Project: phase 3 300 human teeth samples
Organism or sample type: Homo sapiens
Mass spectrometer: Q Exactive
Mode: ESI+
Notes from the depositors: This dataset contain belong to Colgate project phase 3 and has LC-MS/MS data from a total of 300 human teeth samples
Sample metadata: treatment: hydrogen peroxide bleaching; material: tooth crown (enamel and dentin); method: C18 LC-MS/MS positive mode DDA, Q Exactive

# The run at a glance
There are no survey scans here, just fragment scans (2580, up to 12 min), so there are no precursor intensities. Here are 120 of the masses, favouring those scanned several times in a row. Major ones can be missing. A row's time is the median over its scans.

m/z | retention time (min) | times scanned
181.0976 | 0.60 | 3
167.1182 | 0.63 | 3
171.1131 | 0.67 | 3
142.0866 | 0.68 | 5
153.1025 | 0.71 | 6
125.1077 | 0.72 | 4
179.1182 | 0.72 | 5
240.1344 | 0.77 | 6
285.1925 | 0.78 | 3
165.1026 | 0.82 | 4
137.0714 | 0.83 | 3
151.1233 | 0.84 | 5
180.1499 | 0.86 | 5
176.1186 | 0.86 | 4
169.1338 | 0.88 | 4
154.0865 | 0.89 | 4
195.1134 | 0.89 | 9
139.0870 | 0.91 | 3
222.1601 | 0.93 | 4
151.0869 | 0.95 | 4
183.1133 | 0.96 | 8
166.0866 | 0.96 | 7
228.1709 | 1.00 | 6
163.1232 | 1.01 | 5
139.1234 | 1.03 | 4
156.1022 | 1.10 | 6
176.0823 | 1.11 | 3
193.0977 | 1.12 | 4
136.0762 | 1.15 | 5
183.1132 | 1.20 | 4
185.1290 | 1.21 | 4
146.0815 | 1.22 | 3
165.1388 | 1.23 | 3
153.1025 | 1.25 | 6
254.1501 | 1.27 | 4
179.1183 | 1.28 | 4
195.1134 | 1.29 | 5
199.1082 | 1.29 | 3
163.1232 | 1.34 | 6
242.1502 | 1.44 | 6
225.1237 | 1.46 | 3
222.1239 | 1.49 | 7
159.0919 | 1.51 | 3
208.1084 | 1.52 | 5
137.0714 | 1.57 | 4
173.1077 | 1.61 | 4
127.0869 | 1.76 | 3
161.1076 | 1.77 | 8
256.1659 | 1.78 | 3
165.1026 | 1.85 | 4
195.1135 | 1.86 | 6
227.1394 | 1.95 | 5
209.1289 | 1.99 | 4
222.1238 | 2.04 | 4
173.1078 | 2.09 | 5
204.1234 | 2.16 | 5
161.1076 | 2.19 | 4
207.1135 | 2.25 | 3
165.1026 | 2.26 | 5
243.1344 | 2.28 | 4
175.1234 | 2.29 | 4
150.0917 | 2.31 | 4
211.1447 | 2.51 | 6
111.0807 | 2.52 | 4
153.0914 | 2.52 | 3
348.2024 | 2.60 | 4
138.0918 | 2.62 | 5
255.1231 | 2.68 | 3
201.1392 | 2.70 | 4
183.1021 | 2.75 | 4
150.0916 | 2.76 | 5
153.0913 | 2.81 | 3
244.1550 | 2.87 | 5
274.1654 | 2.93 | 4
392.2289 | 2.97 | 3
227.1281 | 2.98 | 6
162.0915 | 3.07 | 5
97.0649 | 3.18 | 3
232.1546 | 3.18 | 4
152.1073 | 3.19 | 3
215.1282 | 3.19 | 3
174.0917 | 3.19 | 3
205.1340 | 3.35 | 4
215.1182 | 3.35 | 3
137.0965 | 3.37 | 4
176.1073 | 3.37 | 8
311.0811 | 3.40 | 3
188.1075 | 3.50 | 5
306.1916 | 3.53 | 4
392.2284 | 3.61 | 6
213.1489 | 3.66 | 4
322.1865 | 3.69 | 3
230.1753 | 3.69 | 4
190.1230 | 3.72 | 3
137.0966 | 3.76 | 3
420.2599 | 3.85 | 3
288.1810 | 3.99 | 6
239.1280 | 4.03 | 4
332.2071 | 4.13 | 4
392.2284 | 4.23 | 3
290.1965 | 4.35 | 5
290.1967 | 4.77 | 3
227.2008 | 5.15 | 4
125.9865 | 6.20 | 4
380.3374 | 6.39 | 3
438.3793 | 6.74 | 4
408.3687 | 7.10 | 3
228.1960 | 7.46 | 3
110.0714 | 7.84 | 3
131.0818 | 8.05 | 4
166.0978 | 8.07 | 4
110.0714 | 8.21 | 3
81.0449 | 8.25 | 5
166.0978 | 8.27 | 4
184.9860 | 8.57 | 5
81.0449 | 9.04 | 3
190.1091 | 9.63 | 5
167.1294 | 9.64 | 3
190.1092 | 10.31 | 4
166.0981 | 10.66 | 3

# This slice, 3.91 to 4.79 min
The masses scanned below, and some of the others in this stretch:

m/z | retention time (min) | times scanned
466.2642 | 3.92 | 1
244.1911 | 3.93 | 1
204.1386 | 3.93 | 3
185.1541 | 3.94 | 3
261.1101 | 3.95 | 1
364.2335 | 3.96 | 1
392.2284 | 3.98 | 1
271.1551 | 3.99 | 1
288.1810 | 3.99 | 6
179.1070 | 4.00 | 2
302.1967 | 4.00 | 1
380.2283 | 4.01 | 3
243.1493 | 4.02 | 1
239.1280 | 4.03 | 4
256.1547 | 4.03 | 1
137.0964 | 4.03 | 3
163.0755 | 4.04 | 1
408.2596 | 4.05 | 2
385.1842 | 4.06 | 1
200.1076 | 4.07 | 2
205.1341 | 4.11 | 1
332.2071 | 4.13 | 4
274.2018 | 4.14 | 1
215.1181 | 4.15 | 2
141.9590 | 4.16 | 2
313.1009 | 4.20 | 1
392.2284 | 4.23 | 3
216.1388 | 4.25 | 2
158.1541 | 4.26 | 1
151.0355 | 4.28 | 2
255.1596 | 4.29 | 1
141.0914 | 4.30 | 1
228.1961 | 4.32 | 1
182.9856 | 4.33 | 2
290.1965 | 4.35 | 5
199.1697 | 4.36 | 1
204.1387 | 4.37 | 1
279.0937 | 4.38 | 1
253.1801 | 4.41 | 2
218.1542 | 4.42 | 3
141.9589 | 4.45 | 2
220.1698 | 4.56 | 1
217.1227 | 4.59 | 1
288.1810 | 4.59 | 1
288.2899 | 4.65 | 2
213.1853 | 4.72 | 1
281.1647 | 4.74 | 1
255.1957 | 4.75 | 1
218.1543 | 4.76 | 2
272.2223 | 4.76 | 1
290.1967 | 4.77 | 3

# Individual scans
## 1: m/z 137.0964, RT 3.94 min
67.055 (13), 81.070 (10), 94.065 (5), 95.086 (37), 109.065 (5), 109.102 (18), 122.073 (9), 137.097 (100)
Composition C9H13O+; not identified further. (p = 1.00).
Annotated peaks: 137.097 = precursor | 122.073 = C8H10O+• | 109.102 = C8H13+ loss of CO | 109.065 = C7H9O+ loss of C2H4 | 95.086 = C7H11+ loss of C2H2O | 81.070 = C6H9+ loss of C3H4O | 67.055 = C5H7+ loss of C4H6O

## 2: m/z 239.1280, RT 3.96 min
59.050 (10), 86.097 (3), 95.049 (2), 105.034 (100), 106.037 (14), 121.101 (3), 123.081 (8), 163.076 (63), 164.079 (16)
C13H19O4+; most likely C13H18O4 as [M+H]+. No structure assigned. (p = 0.96).
Ranked candidates for C13H18O4 [M+H]+: 2-[2-(2-methoxyethoxy)ethoxy]-1-phenylethanone, COCCOCCOCC(=O)c1ccccc1: 14% | 1-(2-hydroxypropoxy)propan-2-yl benzoate, CC(O)COCC(C)OC(=O)c1ccccc1: 9% | not listed: 77%
Annotated peaks: 163.076 = C10H11O2+ loss of C3H8O2 | 105.034 = C7H5O+ | 59.050 = C3H7O+

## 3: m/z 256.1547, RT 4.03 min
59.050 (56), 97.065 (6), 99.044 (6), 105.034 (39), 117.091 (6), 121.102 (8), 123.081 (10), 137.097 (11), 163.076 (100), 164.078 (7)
Elutes with scan 2, and the two masses fit one molecule, C13H18O4, as [M+H]+ there and [M+NH4]+ here. The ion is then C13H22NO4+.
Ranked candidates for C13H18O4 [M+NH4]+: 1-(2-hydroxypropoxy)propan-2-yl benzoate, CC(O)COCC(C)OC(=O)c1ccccc1: 13% | 1-(1-hydroxypropan-2-yloxy)propan-2-yl benzoate, CC(CO)OCC(C)OC(=O)c1ccccc1: 10% | 2-(2-hydroxypropoxy)propyl benzoate, CC(O)COC(C)COC(=O)c1ccccc1: 4% | 2-(1-hydroxypropan-2-yloxy)propyl benzoate, CC(CO)OC(C)COC(=O)c1ccccc1: 3% | not listed: 70%
Annotated peaks: 163.076 = C10H11O2+ | 137.097 = C9H13O+ | 121.102 = C9H13+ | 117.091 = C6H13O2+ | 105.034 = C7H5O+ | 99.044 = C5H7O2+ | 97.065 = C6H9O+ | 59.050 = C3H7O+

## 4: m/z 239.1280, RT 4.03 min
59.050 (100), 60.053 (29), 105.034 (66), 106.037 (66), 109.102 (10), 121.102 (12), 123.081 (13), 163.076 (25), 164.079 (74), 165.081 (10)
C13H19O4+; most likely C13H18O4 as [M+H]+. No structure assigned. (p = 0.92). Class: Benzene and substituted derivatives.
Annotated peaks: 163.076 = C10H11O2+ loss of C3H8O2 | 121.102 = C9H13+ | 109.102 = C8H13+ | 105.034 = C7H5O+ | 59.050 = C3H7O+

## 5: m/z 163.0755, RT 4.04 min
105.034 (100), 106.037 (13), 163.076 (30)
Composition C10H11O2+; not identified further. May be an in-source fragment. (p = 1.00).
Annotated peaks: 163.076 = precursor | 105.034 = C7H5O+ loss of C3H6O

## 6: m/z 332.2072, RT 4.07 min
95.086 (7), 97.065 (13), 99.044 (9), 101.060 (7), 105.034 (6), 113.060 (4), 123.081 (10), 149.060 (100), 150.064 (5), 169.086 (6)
C16H30NO6+; most likely C16H26O6 as [M+NH4]+. No structure assigned. A better scan would help confirm this. (p = 0.82).
Annotated peaks: 169.086 = C9H13O3+ | 149.060 = C9H9O2+ | 105.034 = C7H5O+ | 101.060 = C5H9O2+ | 99.044 = C5H7O2+ | 97.065 = C6H9O+ | 95.086 = C7H11+

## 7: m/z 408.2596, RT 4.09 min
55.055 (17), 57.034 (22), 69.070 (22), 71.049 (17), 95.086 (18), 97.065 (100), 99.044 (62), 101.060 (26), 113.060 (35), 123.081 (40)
C19H38NO8+; most likely C19H34O8 as [M+NH4]+. No structure assigned. (p = 0.95).
Annotated peaks: 113.060 = C6H9O2+ | 101.060 = C5H9O2+ | 99.044 = C5H7O2+ | 97.065 = C6H9O+ | 95.086 = C7H11+ | 71.049 = C4H7O+ | 69.070 = C5H9+ | 57.034 = C3H5O+ | 55.055 = C4H7+

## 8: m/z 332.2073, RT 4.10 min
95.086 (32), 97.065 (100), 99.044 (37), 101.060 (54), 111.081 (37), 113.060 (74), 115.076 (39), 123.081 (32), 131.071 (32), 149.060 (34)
Composition C16H30NO6+; not identified further. (p = 0.97).
Annotated peaks: 149.060 = C9H9O2+ | 131.071 = C6H11O3+ | 115.076 = C6H11O2+ | 113.060 = C6H9O2+ | 111.081 = C7H11O+ | 101.060 = C5H9O2+ | 99.044 = C5H7O2+ | 97.065 = C6H9O+ | 95.086 = C7H11+

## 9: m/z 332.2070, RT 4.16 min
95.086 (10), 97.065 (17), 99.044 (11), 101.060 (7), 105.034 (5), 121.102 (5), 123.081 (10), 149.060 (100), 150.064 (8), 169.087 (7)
C16H30NO6+; most likely C16H26O6 as [M+NH4]+. No structure assigned. A better scan would help confirm this. (p = 0.81).
Annotated peaks: 169.087 = C9H13O3+ | 149.060 = C9H9O2+ | 121.102 = C9H13+ | 105.034 = C7H5O+ | 101.060 = C5H9O2+ | 99.044 = C5H7O2+ | 97.065 = C6H9O+ | 95.086 = C7H11+

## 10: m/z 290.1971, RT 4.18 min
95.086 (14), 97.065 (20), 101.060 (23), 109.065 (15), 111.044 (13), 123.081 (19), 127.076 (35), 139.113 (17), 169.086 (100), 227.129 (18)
C14H28NO5+; most likely C14H24O5 as [M+NH4]+. No structure assigned. (p = 0.90).
Annotated peaks: 227.129 = C12H19O4+ | 139.113 = C9H15O+ | 127.076 = C7H11O2+ | 111.044 = C6H7O2+ | 109.065 = C7H9O+ | 101.060 = C5H9O2+ | 97.065 = C6H9O+ | 95.086 = C7H11+

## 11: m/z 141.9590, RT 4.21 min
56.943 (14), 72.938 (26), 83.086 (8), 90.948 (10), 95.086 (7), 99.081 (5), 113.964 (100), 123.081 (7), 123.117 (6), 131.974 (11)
Reads as iron adduct ion (FeC3H4NO2+). (p = 0.97)

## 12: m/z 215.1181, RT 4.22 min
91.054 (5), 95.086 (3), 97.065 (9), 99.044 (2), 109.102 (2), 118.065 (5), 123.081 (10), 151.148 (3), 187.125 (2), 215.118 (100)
C13H15N2O+; most likely C13H14N2O as [M+H]+. No structure assigned. (p = 0.94).
Ranked candidates for C13H14N2O [M+H]+: 4-benzylidene-2-propan-2-yl-1H-imidazol-5-one, CC(C)C1=NC(=Cc2ccccc2)C(=O)N1: 17% | 4-benzylidene-2-propyl-1H-imidazol-5-one, CCCC1=NC(=Cc2ccccc2)C(=O)N1: 6% | not listed: 77%
Annotated peaks: 215.118 = precursor | 118.065 = C8H8N+ loss of C5H7NO | 97.065 = C6H9O+ | 95.086 = C7H11+ | 91.054 = C7H7+

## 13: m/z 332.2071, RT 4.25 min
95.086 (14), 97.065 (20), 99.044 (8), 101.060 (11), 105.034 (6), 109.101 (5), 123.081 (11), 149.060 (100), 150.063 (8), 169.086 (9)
C16H30NO6+; most likely C16H26O6 as [M+NH4]+. No structure assigned. A better scan would help confirm this. (p = 0.80).
Annotated peaks: 169.086 = C9H13O3+ | 149.060 = C9H9O2+ | 109.101 = C8H13+ | 105.034 = C7H5O+ | 101.060 = C5H9O2+ | 99.044 = C5H7O2+ | 97.065 = C6H9O+ | 95.086 = C7H11+

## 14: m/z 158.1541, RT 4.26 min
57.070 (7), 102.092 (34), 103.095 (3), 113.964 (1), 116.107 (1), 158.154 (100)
C9H20NO+; most likely C9H19NO as [M+H]+. No structure assigned. (p = 0.98).
Annotated peaks: 158.154 = precursor | 102.092 = C5H12NO+ loss of C4H8 | 57.070 = C4H9+

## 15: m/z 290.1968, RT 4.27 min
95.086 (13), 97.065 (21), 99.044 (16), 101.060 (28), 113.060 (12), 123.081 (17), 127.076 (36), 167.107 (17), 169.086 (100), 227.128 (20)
C14H28NO5+; most likely C14H24O5 as [M+NH4]+. No structure assigned. (p = 0.89).
Annotated peaks: 227.128 = C12H19O4+ | 127.076 = C7H11O2+ | 113.060 = C6H9O2+ | 101.060 = C5H9O2+ | 99.044 = C5H7O2+ | 97.065 = C6H9O+ | 95.086 = C7H11+

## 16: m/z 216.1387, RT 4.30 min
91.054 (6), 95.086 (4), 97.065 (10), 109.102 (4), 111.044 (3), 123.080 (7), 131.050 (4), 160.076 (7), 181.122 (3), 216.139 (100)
C14H18NO+; most likely C14H17NO as [M+H]+. No structure assigned. (p = 0.72).
Annotated peaks: 216.139 = precursor | 160.076 = C10H10NO+ loss of C4H8 | 131.050 = C9H7O+ loss of C5H11N | 109.102 = C8H13+ | 97.065 = C6H9O+ | 95.086 = C7H11+ | 91.054 = C7H7+

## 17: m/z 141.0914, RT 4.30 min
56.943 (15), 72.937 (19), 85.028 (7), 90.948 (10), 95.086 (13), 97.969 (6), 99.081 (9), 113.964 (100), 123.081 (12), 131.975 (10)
C8H13O2+; most likely C8H12O2 as [M+H]+. No structure assigned. Much of the strong signal is not assigned to this ion.

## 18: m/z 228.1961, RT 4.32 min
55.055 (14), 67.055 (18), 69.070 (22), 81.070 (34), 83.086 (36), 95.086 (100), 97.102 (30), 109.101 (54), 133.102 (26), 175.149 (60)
Composition C13H26NO2+; not identified further. (p = 1.00). Class: Fatty Acyls.
Annotated peaks: 175.149 = C13H19+ loss of 2 H2O + NH3 | 133.102 = C10H13+ | 109.101 = C8H13+ | 97.102 = C7H13+ | 95.086 = C7H11+ | 83.086 = C6H11+ | 81.070 = C6H9+ | 69.070 = C5H9+ | 67.055 = C5H7+ | 55.055 = C4H7+

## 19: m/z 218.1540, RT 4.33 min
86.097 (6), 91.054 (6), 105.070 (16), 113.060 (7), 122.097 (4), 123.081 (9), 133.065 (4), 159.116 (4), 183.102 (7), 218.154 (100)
Composition C14H20NO+; not identified further. (p = 0.99).
Annotated peaks: 218.154 = precursor | 159.116 = C12H15+ loss of C2H5NO | 133.065 = C9H9O+ loss of C5H11N | 122.097 = C8H12N+ loss of C6H8O | 105.070 = C8H9+ | 91.054 = C7H7+ | 86.097 = C5H12N+

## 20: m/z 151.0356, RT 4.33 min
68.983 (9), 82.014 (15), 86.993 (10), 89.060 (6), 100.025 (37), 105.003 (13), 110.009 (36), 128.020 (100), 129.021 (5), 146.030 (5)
Reads as magnesium adduct ion (MgC5H7N2O2+). (p = 0.79)

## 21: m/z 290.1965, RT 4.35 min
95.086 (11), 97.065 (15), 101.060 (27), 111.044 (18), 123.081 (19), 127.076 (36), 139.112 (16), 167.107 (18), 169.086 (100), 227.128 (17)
C14H28NO5+; most likely C14H24O5 as [M+NH4]+. No structure assigned. (p = 0.90).
Annotated peaks: 227.128 = C12H19O4+ | 139.112 = C9H15O+ | 127.076 = C7H11O2+ | 111.044 = C6H7O2+ | 101.060 = C5H9O2+ | 97.065 = C6H9O+ | 95.086 = C7H11+

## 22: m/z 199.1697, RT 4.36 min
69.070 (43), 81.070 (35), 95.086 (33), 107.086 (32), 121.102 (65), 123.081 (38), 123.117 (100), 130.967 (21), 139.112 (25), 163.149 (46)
C12H23O2+; most likely C12H22O2 as [M+H]+. No structure assigned. (p = 0.99).
Annotated peaks: 163.149 = C12H19+ loss of 2 H2O | 139.112 = C9H15O+ loss of C3H8O | 123.117 = C9H15+ loss of C3H8O2 | 121.102 = C9H13+ | 107.086 = C8H11+ | 95.086 = C7H11+ | 81.070 = C6H9+ | 69.070 = C5H9+

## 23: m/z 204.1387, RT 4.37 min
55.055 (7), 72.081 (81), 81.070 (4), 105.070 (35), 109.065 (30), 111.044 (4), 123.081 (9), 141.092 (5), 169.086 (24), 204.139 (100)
Composition C13H18NO+; not identified further. (p = 1.00).
Annotated peaks: 204.139 = precursor | 109.065 = C7H9O+ loss of C6H9N | 105.070 = C8H9+ loss of C5H9NO | 81.070 = C6H9+ | 72.081 = C4H10N+ | 55.055 = C4H7+

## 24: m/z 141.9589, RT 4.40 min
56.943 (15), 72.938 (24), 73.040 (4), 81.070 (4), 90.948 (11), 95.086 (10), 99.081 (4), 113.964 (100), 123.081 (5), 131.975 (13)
Reads as iron adduct ion (FeC3H4NO2+). (p = 0.97)

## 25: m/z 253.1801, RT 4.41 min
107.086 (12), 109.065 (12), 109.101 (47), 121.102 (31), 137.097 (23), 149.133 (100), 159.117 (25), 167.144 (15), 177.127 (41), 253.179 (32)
C15H25O3+; most likely C15H24O3 as [M+H]+. No structure assigned. (p = 0.88).
Annotated peaks: 253.179 = precursor | 177.127 = C12H17O+ loss of C3H8O2 | 167.144 = C11H19O+ loss of C4H6O2 | 159.117 = C12H15+ | 149.133 = C11H17+ | 137.097 = C9H13O+ | 121.102 = C9H13+ | 109.101 = C8H13+ | 109.065 = C7H9O+ | 107.086 = C8H11+

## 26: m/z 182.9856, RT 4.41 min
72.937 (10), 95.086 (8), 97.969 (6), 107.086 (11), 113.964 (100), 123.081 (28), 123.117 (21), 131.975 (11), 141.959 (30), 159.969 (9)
Reads as iron adduct ion (FeC5H7N2O2+). (p = 0.75)

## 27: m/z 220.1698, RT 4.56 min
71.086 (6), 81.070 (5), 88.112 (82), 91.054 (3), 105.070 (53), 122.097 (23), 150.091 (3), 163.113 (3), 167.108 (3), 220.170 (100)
C14H22NO+; most likely C14H21NO as [M+H]+. No structure assigned. (p = 0.99).
Annotated peaks: 220.170 = precursor | 122.097 = C8H12N+ loss of C6H10O | 105.070 = C8H9+ | 91.054 = C7H7+ | 88.112 = C5H14N+ | 81.070 = C6H9+ | 71.086 = C5H11+

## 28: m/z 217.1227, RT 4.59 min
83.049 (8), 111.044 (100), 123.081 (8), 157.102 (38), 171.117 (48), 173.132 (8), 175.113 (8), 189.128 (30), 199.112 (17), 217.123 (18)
Composition C14H17O2+; not identified further. (p = 1.00).
Annotated peaks: 217.123 = precursor | 199.112 = C14H15O+ loss of H2O | 189.128 = C13H17O+ loss of CO | 175.113 = C12H15O+ loss of C2H2O | 173.132 = C13H17+ loss of CO2 | 171.117 = C13H15+ loss of CH2O2 | 157.102 = C12H13+ loss of C2H4O2 | 111.044 = C6H7O2+ | 83.049 = C5H7O+

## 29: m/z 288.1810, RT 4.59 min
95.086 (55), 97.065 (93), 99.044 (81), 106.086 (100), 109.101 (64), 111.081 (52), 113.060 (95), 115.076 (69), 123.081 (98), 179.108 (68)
Composition C14H26NO5+; not identified further. (p = 1.00).
Annotated peaks: 179.108 = C11H15O2+ | 115.076 = C6H11O2+ | 113.060 = C6H9O2+ | 111.081 = C7H11O+ | 109.101 = C8H13+ | 99.044 = C5H7O2+ | 97.065 = C6H9O+ | 95.086 = C7H11+

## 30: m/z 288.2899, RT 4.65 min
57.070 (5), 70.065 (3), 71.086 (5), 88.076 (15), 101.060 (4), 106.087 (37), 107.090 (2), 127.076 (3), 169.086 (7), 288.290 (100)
Composition C17H38NO2+; not identified further. (p = 1.00).
Annotated peaks: 288.290 = precursor | 101.060 = C5H9O2+ | 71.086 = C5H11+ | 57.070 = C4H9+

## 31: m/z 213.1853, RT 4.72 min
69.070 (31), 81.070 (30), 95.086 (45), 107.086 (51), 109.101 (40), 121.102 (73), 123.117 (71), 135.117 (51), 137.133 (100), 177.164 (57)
C13H25O2+; most likely C13H24O2 as [M+H]+. No structure assigned. (p = 0.98).
Annotated peaks: 177.164 = C13H21+ loss of 2 H2O | 137.133 = C10H17+ loss of C3H8O2 | 135.117 = C10H15+ | 123.117 = C9H15+ loss of C4H10O2 | 109.101 = C8H13+ | 107.086 = C8H11+ | 95.086 = C7H11+ | 81.070 = C6H9+ | 69.070 = C5H9+

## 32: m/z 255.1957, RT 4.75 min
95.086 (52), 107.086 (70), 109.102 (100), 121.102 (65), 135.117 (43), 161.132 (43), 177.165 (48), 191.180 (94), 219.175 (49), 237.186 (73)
Composition C15H27O3+; not identified further. (p = 1.00).
Annotated peaks: 237.186 = C15H25O2+ loss of H2O | 219.175 = C15H23O+ loss of 2 H2O | 191.180 = C14H23+ loss of CH2O2 + H2O | 177.165 = C13H21+ loss of C2H6O3 | 161.132 = C12H17+ | 135.117 = C10H15+ | 121.102 = C9H13+ | 109.102 = C8H13+ | 107.086 = C8H11+ | 95.086 = C7H11+

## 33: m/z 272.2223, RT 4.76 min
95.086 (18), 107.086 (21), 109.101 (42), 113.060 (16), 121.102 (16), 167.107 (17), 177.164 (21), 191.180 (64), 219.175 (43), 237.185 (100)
C15H30NO3+; most likely C15H26O3 as [M+NH4]+. No structure assigned. (p = 0.97).
Annotated peaks: 237.185 = C15H25O2+ loss of H2O + NH3 | 219.175 = C15H23O+ loss of 2 H2O + NH3 | 191.180 = C14H23+ | 177.164 = C13H21+ | 121.102 = C9H13+ | 113.060 = C6H9O2+ | 109.101 = C8H13+ | 107.086 = C8H11+ | 95.086 = C7H11+

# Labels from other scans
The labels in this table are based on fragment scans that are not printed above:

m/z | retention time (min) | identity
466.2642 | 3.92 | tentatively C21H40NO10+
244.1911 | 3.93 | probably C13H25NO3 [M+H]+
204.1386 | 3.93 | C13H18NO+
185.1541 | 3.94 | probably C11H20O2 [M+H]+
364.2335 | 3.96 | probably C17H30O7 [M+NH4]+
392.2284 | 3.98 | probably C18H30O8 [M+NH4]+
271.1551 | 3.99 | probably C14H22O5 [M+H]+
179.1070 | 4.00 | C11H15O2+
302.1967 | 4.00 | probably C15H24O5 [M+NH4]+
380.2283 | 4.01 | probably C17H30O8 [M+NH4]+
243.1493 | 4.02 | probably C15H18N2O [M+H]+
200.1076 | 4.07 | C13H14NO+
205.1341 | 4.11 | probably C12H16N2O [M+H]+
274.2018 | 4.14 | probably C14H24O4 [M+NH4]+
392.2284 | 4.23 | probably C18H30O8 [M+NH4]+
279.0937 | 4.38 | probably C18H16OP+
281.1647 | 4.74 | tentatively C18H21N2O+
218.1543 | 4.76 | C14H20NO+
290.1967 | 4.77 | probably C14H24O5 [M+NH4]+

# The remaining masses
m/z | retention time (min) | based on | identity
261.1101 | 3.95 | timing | probably [M+Na]+ of the molecule that gives 239.1280 (C13H18O4)
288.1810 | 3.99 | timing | probably [M+NH4]+ of the molecule that gives 271.1551 (C14H22O5)
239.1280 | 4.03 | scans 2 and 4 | probably C13H18O4 [M+H]+
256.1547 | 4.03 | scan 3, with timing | probably [M+NH4]+ of the molecule that gives 239.1280 (C13H18O4)
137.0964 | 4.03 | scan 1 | C9H13O+
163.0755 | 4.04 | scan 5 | C10H11O2+
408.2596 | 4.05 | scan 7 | probably C19H34O8 [M+NH4]+
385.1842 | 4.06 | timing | probably [M+Na]+ of the molecule that gives 380.2283 (C17H30O8)
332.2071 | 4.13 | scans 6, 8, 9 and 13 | probably C16H26O6 [M+NH4]+
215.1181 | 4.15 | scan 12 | probably C13H14N2O [M+H]+
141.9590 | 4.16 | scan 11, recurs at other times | probably an iron adduct ion (perhaps background, or a peak's tail)
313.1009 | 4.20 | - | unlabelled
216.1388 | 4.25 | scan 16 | probably C14H17NO [M+H]+
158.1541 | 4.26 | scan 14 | probably C9H19NO [M+H]+
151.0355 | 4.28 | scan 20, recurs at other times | probably a magnesium adduct ion (perhaps background, or a peak's tail)
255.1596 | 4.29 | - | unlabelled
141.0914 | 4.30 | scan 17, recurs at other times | probably C8H12O2 [M+H]+ (the spectrum may be mixed) (perhaps background, or a peak's tail)
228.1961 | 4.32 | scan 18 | C13H26NO2+
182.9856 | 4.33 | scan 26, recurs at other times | probably an iron adduct ion (perhaps background, or a peak's tail)
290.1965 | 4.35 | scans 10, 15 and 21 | probably C14H24O5 [M+NH4]+
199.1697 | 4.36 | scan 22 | probably C12H22O2 [M+H]+
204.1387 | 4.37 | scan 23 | C13H18NO+
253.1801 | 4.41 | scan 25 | probably C15H24O3 [M+H]+
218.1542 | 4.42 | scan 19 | C14H20NO+
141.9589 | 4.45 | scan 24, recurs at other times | probably an iron adduct ion (perhaps background, or a peak's tail)
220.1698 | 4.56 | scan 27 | probably C14H21NO [M+H]+
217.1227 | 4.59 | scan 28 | C14H17O2+
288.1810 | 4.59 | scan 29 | C14H26NO5+
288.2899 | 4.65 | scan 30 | C17H38NO2+
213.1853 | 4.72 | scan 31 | probably C13H24O2 [M+H]+
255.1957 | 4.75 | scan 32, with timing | probably [M+H]+ of the molecule that gives 272.2223 (C15H26O3)
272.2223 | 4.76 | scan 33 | probably C15H26O3 [M+NH4]+

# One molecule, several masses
- At 3.99 min, 2 masses probably come from one molecule, C14H22O5: 271.1551 [M+H]+ and 288.1810 [M+NH4]+.
- At 4.01 min, 2 masses probably come from one molecule, C17H30O8: 380.2283 [M+NH4]+ and 385.1842 [M+Na]+.
- At 4.03 min, 3 masses probably come from one molecule, C13H18O4: 239.1280 [M+H]+, 261.1101 [M+Na]+ and 256.1547 [M+NH4]+.
- At 4.76 min, 2 masses probably come from one molecule, C15H26O3: 272.2223 [M+NH4]+ and 255.1957 [M+H]+.